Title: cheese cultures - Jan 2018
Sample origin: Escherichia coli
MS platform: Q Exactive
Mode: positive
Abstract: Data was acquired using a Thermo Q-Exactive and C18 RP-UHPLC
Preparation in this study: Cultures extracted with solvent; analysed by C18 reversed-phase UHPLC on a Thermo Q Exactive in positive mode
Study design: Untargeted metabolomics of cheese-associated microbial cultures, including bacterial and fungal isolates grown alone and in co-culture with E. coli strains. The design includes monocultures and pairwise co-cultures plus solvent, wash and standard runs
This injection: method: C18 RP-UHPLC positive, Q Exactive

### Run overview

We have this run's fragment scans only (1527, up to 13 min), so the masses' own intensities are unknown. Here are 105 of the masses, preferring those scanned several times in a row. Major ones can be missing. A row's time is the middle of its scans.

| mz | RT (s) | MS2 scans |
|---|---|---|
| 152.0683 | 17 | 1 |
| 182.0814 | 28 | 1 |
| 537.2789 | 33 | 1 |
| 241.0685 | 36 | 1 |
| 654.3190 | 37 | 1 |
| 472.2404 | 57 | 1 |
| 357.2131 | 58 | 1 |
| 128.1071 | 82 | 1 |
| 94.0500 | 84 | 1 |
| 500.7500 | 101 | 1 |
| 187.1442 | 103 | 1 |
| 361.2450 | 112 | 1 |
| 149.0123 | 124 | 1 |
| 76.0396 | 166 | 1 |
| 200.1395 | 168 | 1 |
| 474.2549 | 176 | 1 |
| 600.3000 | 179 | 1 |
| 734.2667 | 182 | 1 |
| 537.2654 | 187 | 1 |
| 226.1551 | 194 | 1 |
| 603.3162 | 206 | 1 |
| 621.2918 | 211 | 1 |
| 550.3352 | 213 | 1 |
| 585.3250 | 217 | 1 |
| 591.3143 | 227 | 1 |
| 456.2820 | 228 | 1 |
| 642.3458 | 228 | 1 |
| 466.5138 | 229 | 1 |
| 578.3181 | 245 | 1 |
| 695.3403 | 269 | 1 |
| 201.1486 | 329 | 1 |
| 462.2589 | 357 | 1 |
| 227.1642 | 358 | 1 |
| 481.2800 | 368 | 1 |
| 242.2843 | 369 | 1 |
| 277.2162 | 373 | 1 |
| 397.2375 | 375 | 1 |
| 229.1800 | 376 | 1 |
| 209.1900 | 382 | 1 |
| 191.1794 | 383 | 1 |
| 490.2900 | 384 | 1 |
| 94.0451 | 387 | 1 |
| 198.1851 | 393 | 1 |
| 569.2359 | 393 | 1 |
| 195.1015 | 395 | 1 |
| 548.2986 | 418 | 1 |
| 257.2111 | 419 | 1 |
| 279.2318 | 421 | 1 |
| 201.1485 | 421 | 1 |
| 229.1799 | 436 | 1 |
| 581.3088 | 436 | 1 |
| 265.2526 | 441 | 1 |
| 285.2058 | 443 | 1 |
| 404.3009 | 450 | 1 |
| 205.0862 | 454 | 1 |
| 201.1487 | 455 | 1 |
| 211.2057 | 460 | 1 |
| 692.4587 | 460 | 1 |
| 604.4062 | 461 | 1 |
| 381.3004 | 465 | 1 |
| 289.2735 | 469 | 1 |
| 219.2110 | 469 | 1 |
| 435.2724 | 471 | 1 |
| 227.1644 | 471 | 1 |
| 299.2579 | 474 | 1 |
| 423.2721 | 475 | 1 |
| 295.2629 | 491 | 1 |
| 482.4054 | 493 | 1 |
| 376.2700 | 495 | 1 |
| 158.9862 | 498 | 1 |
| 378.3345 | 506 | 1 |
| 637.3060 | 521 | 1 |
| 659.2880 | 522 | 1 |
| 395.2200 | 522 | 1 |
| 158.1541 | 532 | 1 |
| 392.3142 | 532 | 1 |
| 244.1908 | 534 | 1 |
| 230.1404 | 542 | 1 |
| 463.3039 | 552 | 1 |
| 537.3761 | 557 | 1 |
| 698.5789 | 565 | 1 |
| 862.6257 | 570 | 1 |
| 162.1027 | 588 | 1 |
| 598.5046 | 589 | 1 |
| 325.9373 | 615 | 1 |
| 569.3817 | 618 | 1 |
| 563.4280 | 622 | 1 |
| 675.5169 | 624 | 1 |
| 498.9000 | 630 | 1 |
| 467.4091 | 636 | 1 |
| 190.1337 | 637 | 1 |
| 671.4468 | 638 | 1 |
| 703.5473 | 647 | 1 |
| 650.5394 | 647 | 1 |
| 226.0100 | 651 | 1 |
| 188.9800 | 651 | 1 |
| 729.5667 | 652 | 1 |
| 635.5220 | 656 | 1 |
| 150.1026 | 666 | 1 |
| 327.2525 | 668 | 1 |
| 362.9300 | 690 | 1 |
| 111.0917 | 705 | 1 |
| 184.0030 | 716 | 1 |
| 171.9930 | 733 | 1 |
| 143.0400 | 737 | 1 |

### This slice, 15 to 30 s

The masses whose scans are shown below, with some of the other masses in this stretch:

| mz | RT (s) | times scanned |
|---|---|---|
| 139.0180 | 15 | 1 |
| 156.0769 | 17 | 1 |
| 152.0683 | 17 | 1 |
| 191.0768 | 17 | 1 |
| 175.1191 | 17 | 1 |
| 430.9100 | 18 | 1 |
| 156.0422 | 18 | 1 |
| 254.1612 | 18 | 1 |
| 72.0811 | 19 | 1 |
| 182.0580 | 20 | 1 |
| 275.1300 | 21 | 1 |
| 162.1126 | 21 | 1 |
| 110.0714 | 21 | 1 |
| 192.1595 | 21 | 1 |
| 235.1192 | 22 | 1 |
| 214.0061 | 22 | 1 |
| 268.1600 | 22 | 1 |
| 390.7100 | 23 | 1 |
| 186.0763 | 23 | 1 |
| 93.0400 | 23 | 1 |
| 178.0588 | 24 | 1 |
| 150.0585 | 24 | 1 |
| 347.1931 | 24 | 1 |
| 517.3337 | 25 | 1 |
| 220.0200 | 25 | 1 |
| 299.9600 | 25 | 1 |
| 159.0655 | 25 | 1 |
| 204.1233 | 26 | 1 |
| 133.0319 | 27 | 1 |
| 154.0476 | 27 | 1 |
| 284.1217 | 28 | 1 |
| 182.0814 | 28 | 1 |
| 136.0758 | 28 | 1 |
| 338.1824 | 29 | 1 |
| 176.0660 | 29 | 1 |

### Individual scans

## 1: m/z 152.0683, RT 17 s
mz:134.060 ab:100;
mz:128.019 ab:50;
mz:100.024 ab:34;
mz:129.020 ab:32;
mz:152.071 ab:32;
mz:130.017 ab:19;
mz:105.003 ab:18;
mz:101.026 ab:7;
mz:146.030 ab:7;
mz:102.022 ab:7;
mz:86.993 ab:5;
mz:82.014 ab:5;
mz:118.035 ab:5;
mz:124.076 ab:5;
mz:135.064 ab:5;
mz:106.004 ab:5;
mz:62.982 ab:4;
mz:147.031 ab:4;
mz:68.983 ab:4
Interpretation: Best ion formula, uncertain: C8H10NO2+. Much of the strong signal is not assigned to this ion.

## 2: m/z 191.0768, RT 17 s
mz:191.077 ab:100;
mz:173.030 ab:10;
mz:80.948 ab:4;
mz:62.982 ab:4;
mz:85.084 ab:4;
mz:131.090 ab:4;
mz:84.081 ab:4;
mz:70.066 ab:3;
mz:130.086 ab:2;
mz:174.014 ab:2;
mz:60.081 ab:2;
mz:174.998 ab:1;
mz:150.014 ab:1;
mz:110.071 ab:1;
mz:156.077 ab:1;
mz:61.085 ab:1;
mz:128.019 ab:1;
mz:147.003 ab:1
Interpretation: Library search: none. No confident formula.

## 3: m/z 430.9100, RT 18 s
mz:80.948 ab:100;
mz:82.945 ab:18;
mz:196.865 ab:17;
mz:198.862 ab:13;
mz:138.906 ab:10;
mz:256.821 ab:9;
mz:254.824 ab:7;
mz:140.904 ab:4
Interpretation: Reads as salt cluster ion. (p = 0.80)

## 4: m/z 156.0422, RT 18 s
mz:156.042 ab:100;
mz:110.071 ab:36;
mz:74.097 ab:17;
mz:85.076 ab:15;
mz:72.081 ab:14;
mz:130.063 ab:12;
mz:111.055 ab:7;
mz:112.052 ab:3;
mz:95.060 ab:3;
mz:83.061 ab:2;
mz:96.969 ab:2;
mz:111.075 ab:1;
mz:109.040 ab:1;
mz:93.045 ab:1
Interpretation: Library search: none. No confident formula. Fragments with one fitting formula: 72.081 C4H10N+.

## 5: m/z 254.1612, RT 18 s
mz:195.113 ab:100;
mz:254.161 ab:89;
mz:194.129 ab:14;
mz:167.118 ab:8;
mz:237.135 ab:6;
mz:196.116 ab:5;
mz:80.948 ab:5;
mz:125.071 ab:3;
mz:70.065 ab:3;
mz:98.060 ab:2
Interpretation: [M+H]+ of C11H19N5O2; a weak lead is Verpacamide A, NC(N)=NCCCC1NC(=O)C2CCCN2C1=O or something close to it. (p = 0.60). Class: Carboxylic acids and derivatives.
Fragment ions: m/z 254.161 precursor; m/z 237.135 C11H17N4O2+ (NH3 lost); m/z 195.113 C10H15N2O2+ (CH5N3 lost); m/z 194.129 C10H16N3O+ (CH4N2O lost); m/z 167.118 C9H15N2O+ (C2H5N3O lost)

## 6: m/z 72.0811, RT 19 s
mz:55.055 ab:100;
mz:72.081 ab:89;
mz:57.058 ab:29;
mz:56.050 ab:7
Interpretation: Ion formula C4H10N+; adduct and structure open. (p = 1.00).
Fragment ions: m/z 72.081 precursor; m/z 56.050 C3H6N+ (CH4 lost); m/z 55.055 C4H7+ (NH3 lost)

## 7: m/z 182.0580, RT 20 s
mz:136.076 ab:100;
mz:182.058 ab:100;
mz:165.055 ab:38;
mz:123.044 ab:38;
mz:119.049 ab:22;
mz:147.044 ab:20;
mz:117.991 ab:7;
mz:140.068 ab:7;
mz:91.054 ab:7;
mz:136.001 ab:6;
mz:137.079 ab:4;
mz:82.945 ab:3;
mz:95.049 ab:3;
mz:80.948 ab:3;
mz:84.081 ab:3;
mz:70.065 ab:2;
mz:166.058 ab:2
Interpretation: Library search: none. No confident formula. Fragments with one fitting formula: 123.044 C7H7O2+, 91.054 C7H7+.

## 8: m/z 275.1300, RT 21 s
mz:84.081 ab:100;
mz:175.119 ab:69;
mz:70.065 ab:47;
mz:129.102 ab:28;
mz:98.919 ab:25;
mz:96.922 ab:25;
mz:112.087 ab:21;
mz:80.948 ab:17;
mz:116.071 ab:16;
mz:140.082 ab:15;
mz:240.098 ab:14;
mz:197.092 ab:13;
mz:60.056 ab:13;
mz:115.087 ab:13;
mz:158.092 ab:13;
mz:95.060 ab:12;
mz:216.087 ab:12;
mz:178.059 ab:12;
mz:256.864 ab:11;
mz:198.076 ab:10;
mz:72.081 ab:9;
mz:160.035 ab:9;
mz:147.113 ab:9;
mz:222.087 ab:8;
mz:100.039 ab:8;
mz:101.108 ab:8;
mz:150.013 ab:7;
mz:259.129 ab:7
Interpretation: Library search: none. No confident formula. Fragments with one fitting formula: 158.092 C6H12N3O2+, 140.082 C6H10N3O+, 112.087 C5H10N3+, 95.060 C5H7N2+, 84.081 C5H10N+, 72.081 C4H10N+, 70.065 C4H8N+.

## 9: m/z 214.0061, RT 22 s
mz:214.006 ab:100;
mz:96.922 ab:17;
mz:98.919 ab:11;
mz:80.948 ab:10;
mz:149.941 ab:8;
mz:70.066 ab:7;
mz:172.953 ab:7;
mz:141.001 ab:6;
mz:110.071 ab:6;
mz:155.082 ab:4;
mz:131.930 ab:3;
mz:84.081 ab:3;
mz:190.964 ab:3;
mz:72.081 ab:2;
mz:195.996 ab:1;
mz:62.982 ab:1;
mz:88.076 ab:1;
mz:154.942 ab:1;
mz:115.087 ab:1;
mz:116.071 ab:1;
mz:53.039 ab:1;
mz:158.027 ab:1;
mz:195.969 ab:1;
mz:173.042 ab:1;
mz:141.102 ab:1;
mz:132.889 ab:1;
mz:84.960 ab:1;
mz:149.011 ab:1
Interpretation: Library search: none. No confident formula.

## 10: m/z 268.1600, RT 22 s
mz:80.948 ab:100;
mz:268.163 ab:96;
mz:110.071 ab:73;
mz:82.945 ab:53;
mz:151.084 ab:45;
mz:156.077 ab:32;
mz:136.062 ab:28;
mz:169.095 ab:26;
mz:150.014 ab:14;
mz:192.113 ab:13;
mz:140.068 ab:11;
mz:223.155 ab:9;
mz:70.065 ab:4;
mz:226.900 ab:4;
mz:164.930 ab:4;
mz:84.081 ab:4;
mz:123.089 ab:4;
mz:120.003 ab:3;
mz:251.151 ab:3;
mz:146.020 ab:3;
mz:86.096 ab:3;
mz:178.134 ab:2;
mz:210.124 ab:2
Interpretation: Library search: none. No confident formula. Fragments with one fitting formula: 136.062 C5H6N5+, 110.071 C5H8N3+.

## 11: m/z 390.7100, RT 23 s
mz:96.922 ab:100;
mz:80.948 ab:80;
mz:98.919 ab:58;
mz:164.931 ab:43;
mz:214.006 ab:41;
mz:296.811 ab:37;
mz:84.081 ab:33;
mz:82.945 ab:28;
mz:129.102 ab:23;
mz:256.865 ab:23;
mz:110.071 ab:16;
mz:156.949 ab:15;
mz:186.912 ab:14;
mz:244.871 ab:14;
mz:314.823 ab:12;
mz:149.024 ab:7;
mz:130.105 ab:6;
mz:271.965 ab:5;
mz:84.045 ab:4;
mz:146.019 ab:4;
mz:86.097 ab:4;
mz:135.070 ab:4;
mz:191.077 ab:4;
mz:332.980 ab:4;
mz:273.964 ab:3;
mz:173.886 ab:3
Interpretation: Reads as inorganic or metal-containing ion. (p = 0.65)

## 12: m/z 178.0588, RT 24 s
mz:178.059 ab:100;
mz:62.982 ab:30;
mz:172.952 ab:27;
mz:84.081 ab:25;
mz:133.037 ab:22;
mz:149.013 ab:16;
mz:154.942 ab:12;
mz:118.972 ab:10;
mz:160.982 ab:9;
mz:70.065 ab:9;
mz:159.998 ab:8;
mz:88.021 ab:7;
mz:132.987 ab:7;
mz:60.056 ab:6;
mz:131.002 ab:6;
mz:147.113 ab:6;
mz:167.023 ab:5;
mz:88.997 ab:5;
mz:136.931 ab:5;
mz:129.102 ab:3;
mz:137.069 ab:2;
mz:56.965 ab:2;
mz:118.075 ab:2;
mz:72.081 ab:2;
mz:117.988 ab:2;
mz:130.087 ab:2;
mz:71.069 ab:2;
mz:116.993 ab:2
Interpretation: Ion formula C6H9N3NaO2+; adduct and structure open. This scan alone may not settle the call.

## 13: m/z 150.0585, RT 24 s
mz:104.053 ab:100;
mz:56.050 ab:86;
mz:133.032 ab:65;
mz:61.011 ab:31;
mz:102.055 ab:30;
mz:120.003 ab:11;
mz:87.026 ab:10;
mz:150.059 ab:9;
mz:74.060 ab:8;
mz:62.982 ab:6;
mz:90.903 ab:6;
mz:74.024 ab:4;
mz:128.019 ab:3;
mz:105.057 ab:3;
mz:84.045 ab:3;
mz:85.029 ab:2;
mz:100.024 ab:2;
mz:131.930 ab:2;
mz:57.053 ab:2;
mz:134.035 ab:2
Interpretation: C5H11NO2S, seen as [M+H]+. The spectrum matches Methionine, CSCCC(N)C(=O)O (MSI level 2). Compound class: Carboxylic acids and derivatives.
Fragment ions: m/z 150.059 precursor; m/z 133.032 C5H9O2S+ (NH3 lost); m/z 104.053 C4H10NS+ (CH2O2 lost); m/z 102.055 C4H8NO2+ (CH4S lost); m/z 87.026 C4H7S+ (CH5NO2 lost); m/z 85.029 C4H5O2+; m/z 84.045 C4H6NO+; m/z 74.060 C3H8NO+ (C2H4OS lost); m/z 74.024 C2H4NO2+ (C3H8S lost); m/z 61.011 C2H5S+ (C3H7NO2 lost); m/z 56.050 C3H6N+ (C2H6O2S lost)

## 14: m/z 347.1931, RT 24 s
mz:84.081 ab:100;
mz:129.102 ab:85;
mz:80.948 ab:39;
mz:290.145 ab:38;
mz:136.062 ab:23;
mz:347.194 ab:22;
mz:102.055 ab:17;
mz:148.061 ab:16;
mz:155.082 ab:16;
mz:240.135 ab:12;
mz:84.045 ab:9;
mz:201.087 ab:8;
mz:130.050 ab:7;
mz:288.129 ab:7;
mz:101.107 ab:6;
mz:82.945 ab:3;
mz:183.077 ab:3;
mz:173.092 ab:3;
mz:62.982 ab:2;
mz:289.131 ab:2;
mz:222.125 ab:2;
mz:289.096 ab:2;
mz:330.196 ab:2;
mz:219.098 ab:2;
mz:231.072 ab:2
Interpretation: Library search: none. No confident formula. Fragments with one fitting formula: 155.082 C7H11N2O2+, 148.061 C5H10NO4+, 136.062 C5H6N5+, 130.050 C5H8NO3+, 129.102 C6H13N2O+, 102.055 C4H8NO2+, 101.107 C5H13N2+, 84.081 C5H10N+, 84.045 C4H6NO+.

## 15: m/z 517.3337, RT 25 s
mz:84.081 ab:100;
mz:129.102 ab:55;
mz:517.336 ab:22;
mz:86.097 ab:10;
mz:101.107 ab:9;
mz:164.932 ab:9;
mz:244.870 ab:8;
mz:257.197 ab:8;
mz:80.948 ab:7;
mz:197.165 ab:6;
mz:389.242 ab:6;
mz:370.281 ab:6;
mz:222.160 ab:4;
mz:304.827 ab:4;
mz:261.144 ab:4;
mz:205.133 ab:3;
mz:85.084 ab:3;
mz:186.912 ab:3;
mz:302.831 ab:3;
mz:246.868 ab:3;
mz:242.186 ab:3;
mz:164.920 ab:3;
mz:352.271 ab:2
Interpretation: C23H45N6O7+; most likely C23H44N6O7 as [M+H]+. No structure assigned. (p = 0.96). Class: Polypeptides.
Fragment ions: m/z 517.336 precursor; m/z 370.281 C18H36N5O3+ (C5H9NO4 lost); m/z 257.197 C12H25N4O2+; m/z 222.160 C12H20N3O+; m/z 197.165 C11H21N2O+; m/z 129.102 C6H13N2O+; m/z 101.107 C5H13N2+; m/z 86.097 C5H12N+; m/z 84.081 C5H10N+
Candidates for C23H44N6O7 [M+H]+, with the chance of each: CCC(C)C(NC(=O)C(CCCCN)NC(=O)C(N)CCCCN)C(=O)NC(CCC(=O)O)C(=O)O (in silico): 6%; CC(C)CC(NC(=O)C(CCCCN)NC(=O)C(N)CCCCN)C(=O)NC(CCC(=O)O)C(=O)O (in silico): 4%; other: 90%

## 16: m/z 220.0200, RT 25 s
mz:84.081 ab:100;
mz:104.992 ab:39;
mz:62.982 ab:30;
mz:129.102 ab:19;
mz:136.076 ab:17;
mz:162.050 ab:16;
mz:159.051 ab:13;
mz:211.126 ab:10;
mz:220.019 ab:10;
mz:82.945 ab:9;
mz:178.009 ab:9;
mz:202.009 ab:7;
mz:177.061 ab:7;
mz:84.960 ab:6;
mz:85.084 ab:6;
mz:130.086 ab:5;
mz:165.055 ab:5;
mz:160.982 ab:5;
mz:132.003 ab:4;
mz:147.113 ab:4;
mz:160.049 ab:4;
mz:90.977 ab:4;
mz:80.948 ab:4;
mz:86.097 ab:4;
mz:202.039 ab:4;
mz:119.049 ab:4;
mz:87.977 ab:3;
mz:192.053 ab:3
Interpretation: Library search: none. No confident formula.

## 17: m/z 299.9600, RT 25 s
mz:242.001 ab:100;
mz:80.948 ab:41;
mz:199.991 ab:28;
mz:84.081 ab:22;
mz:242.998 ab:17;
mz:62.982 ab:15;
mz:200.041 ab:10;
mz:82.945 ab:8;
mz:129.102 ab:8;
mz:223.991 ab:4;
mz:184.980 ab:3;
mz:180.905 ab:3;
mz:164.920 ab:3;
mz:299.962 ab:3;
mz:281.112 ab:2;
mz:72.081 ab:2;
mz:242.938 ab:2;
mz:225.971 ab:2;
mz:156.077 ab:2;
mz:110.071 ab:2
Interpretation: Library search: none. No confident formula. Fragments with one fitting formula: 84.081 C5H10N+.

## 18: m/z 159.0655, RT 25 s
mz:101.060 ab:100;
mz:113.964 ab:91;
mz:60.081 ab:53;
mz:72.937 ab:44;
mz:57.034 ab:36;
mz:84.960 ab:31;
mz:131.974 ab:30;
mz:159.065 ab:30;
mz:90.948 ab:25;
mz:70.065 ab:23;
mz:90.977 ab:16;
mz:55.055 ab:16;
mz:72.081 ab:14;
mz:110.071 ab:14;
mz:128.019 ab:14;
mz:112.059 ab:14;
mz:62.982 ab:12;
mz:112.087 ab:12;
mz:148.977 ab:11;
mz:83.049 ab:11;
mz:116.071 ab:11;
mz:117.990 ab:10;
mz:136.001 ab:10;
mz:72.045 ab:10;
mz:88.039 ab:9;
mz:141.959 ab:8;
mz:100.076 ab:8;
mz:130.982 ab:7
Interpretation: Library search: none. No confident formula. Fragments with one fitting formula: 110.071 C5H8N3+, 101.060 C5H9O2+, 88.039 C3H6NO2+, 83.049 C5H7O+, 57.034 C3H5O+, 55.055 C4H7+.

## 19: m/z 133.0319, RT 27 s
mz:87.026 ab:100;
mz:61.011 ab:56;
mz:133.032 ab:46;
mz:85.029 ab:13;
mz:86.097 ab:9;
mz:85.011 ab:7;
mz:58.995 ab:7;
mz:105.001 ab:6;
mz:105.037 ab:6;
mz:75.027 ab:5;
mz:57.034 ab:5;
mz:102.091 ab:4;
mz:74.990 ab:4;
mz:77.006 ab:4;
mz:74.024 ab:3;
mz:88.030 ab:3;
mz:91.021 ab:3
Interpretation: Elutes with scan 13, and the two masses fit one molecule, C5H11NO2S, as [M+H]+ there and [M+H-NH3]+ here. That would make the ion C5H9O2S+.
Fragment ions: m/z 133.032 precursor; m/z 105.037 C4H9OS+ (CO lost); m/z 105.001 C3H5O2S+ (C2H4 lost); m/z 87.026 C4H7S+ (CH2O2 lost); m/z 85.029 C4H5O2+ (CH4S lost); m/z 85.011 C4H5S+ (CH4O2 lost); m/z 75.027 C3H7S+ (C2H2O2 lost); m/z 61.011 C2H5S+ (C3H4O2 lost); m/z 58.995 C2H3S+ (C3H6O2 lost); m/z 57.034 C3H5O+ (C2H4OS lost)
Candidates for C5H8O2S [M+H]+, with the chance of each: 3-methylsulfanyloxolan-2-one, CSC1CCOC1=O: 42%; other: 58%

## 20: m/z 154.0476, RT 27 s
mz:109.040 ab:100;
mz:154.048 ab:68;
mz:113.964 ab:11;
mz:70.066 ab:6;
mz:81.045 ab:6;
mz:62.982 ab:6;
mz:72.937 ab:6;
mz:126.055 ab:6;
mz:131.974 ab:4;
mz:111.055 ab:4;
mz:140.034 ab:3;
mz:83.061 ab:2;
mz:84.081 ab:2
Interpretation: Best ion formula, uncertain: C5H9NNaO3+. This ion alone may not settle the call. Much of the strong signal is not assigned to this ion.

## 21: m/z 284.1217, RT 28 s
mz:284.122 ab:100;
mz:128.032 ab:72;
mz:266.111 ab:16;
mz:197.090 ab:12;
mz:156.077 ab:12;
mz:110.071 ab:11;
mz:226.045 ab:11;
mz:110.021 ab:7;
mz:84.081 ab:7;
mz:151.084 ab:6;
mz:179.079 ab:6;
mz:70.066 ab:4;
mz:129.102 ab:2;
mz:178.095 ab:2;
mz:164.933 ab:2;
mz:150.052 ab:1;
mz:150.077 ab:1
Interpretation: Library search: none. Tentative formulas, best first: C10H19N3NaO5+ 0.27. Neutral losses: H2O to 266.111. Fragments with one fitting formula: 156.077 C6H10N3O2+, 110.071 C5H8N3+, 84.081 C5H10N+, 70.066 C4H8N+.

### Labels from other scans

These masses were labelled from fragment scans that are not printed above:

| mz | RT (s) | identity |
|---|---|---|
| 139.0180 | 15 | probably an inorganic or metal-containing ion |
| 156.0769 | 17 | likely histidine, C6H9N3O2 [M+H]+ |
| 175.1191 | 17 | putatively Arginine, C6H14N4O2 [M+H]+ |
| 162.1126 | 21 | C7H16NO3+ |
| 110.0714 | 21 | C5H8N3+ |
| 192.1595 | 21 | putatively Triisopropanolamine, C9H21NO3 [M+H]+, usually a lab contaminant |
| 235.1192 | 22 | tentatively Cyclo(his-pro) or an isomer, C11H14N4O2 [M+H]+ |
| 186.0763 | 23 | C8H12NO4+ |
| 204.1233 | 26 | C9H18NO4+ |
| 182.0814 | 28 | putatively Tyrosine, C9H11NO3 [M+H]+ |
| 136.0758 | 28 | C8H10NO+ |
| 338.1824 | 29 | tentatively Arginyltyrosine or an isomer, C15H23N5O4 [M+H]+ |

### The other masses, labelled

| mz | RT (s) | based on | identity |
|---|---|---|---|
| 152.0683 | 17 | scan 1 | tentatively C8H10NO2+ (the spectrum may be mixed) |
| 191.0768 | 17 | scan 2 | unknown |
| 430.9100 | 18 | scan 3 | probably a salt cluster ion |
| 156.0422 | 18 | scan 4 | unknown |
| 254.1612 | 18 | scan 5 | tentatively Verpacamide A or an isomer, C11H19N5O2 [M+H]+ |
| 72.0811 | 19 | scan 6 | C4H10N+ |
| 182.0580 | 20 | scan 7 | unknown |
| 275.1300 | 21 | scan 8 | unknown |
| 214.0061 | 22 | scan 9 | unknown |
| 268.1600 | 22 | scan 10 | unknown |
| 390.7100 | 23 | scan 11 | probably an inorganic or metal-containing ion |
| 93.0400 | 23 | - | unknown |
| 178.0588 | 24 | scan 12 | probably C6H9N3NaO2+ |
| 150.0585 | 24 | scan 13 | putatively Methionine, C5H11NO2S [M+H]+ |
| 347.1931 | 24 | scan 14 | unknown |
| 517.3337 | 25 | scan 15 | probably C23H44N6O7 [M+H]+ |
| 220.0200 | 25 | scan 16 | unknown |
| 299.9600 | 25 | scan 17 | unknown |
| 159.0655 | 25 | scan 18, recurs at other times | unknown (perhaps background, or a peak's tail) |
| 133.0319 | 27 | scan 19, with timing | probably [M+H-NH3]+ of the molecule that gives 150.0585 (putatively Methionine) |
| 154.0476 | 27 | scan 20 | tentatively C5H9NNaO3+ (the spectrum may be mixed) |
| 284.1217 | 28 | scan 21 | unknown |
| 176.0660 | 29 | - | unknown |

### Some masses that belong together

- At 24 s, 2 masses probably come from one molecule, putatively Methionine (C5H11NO2S): 150.0585 [M+H]+ and 133.0319 [M+H-NH3]+.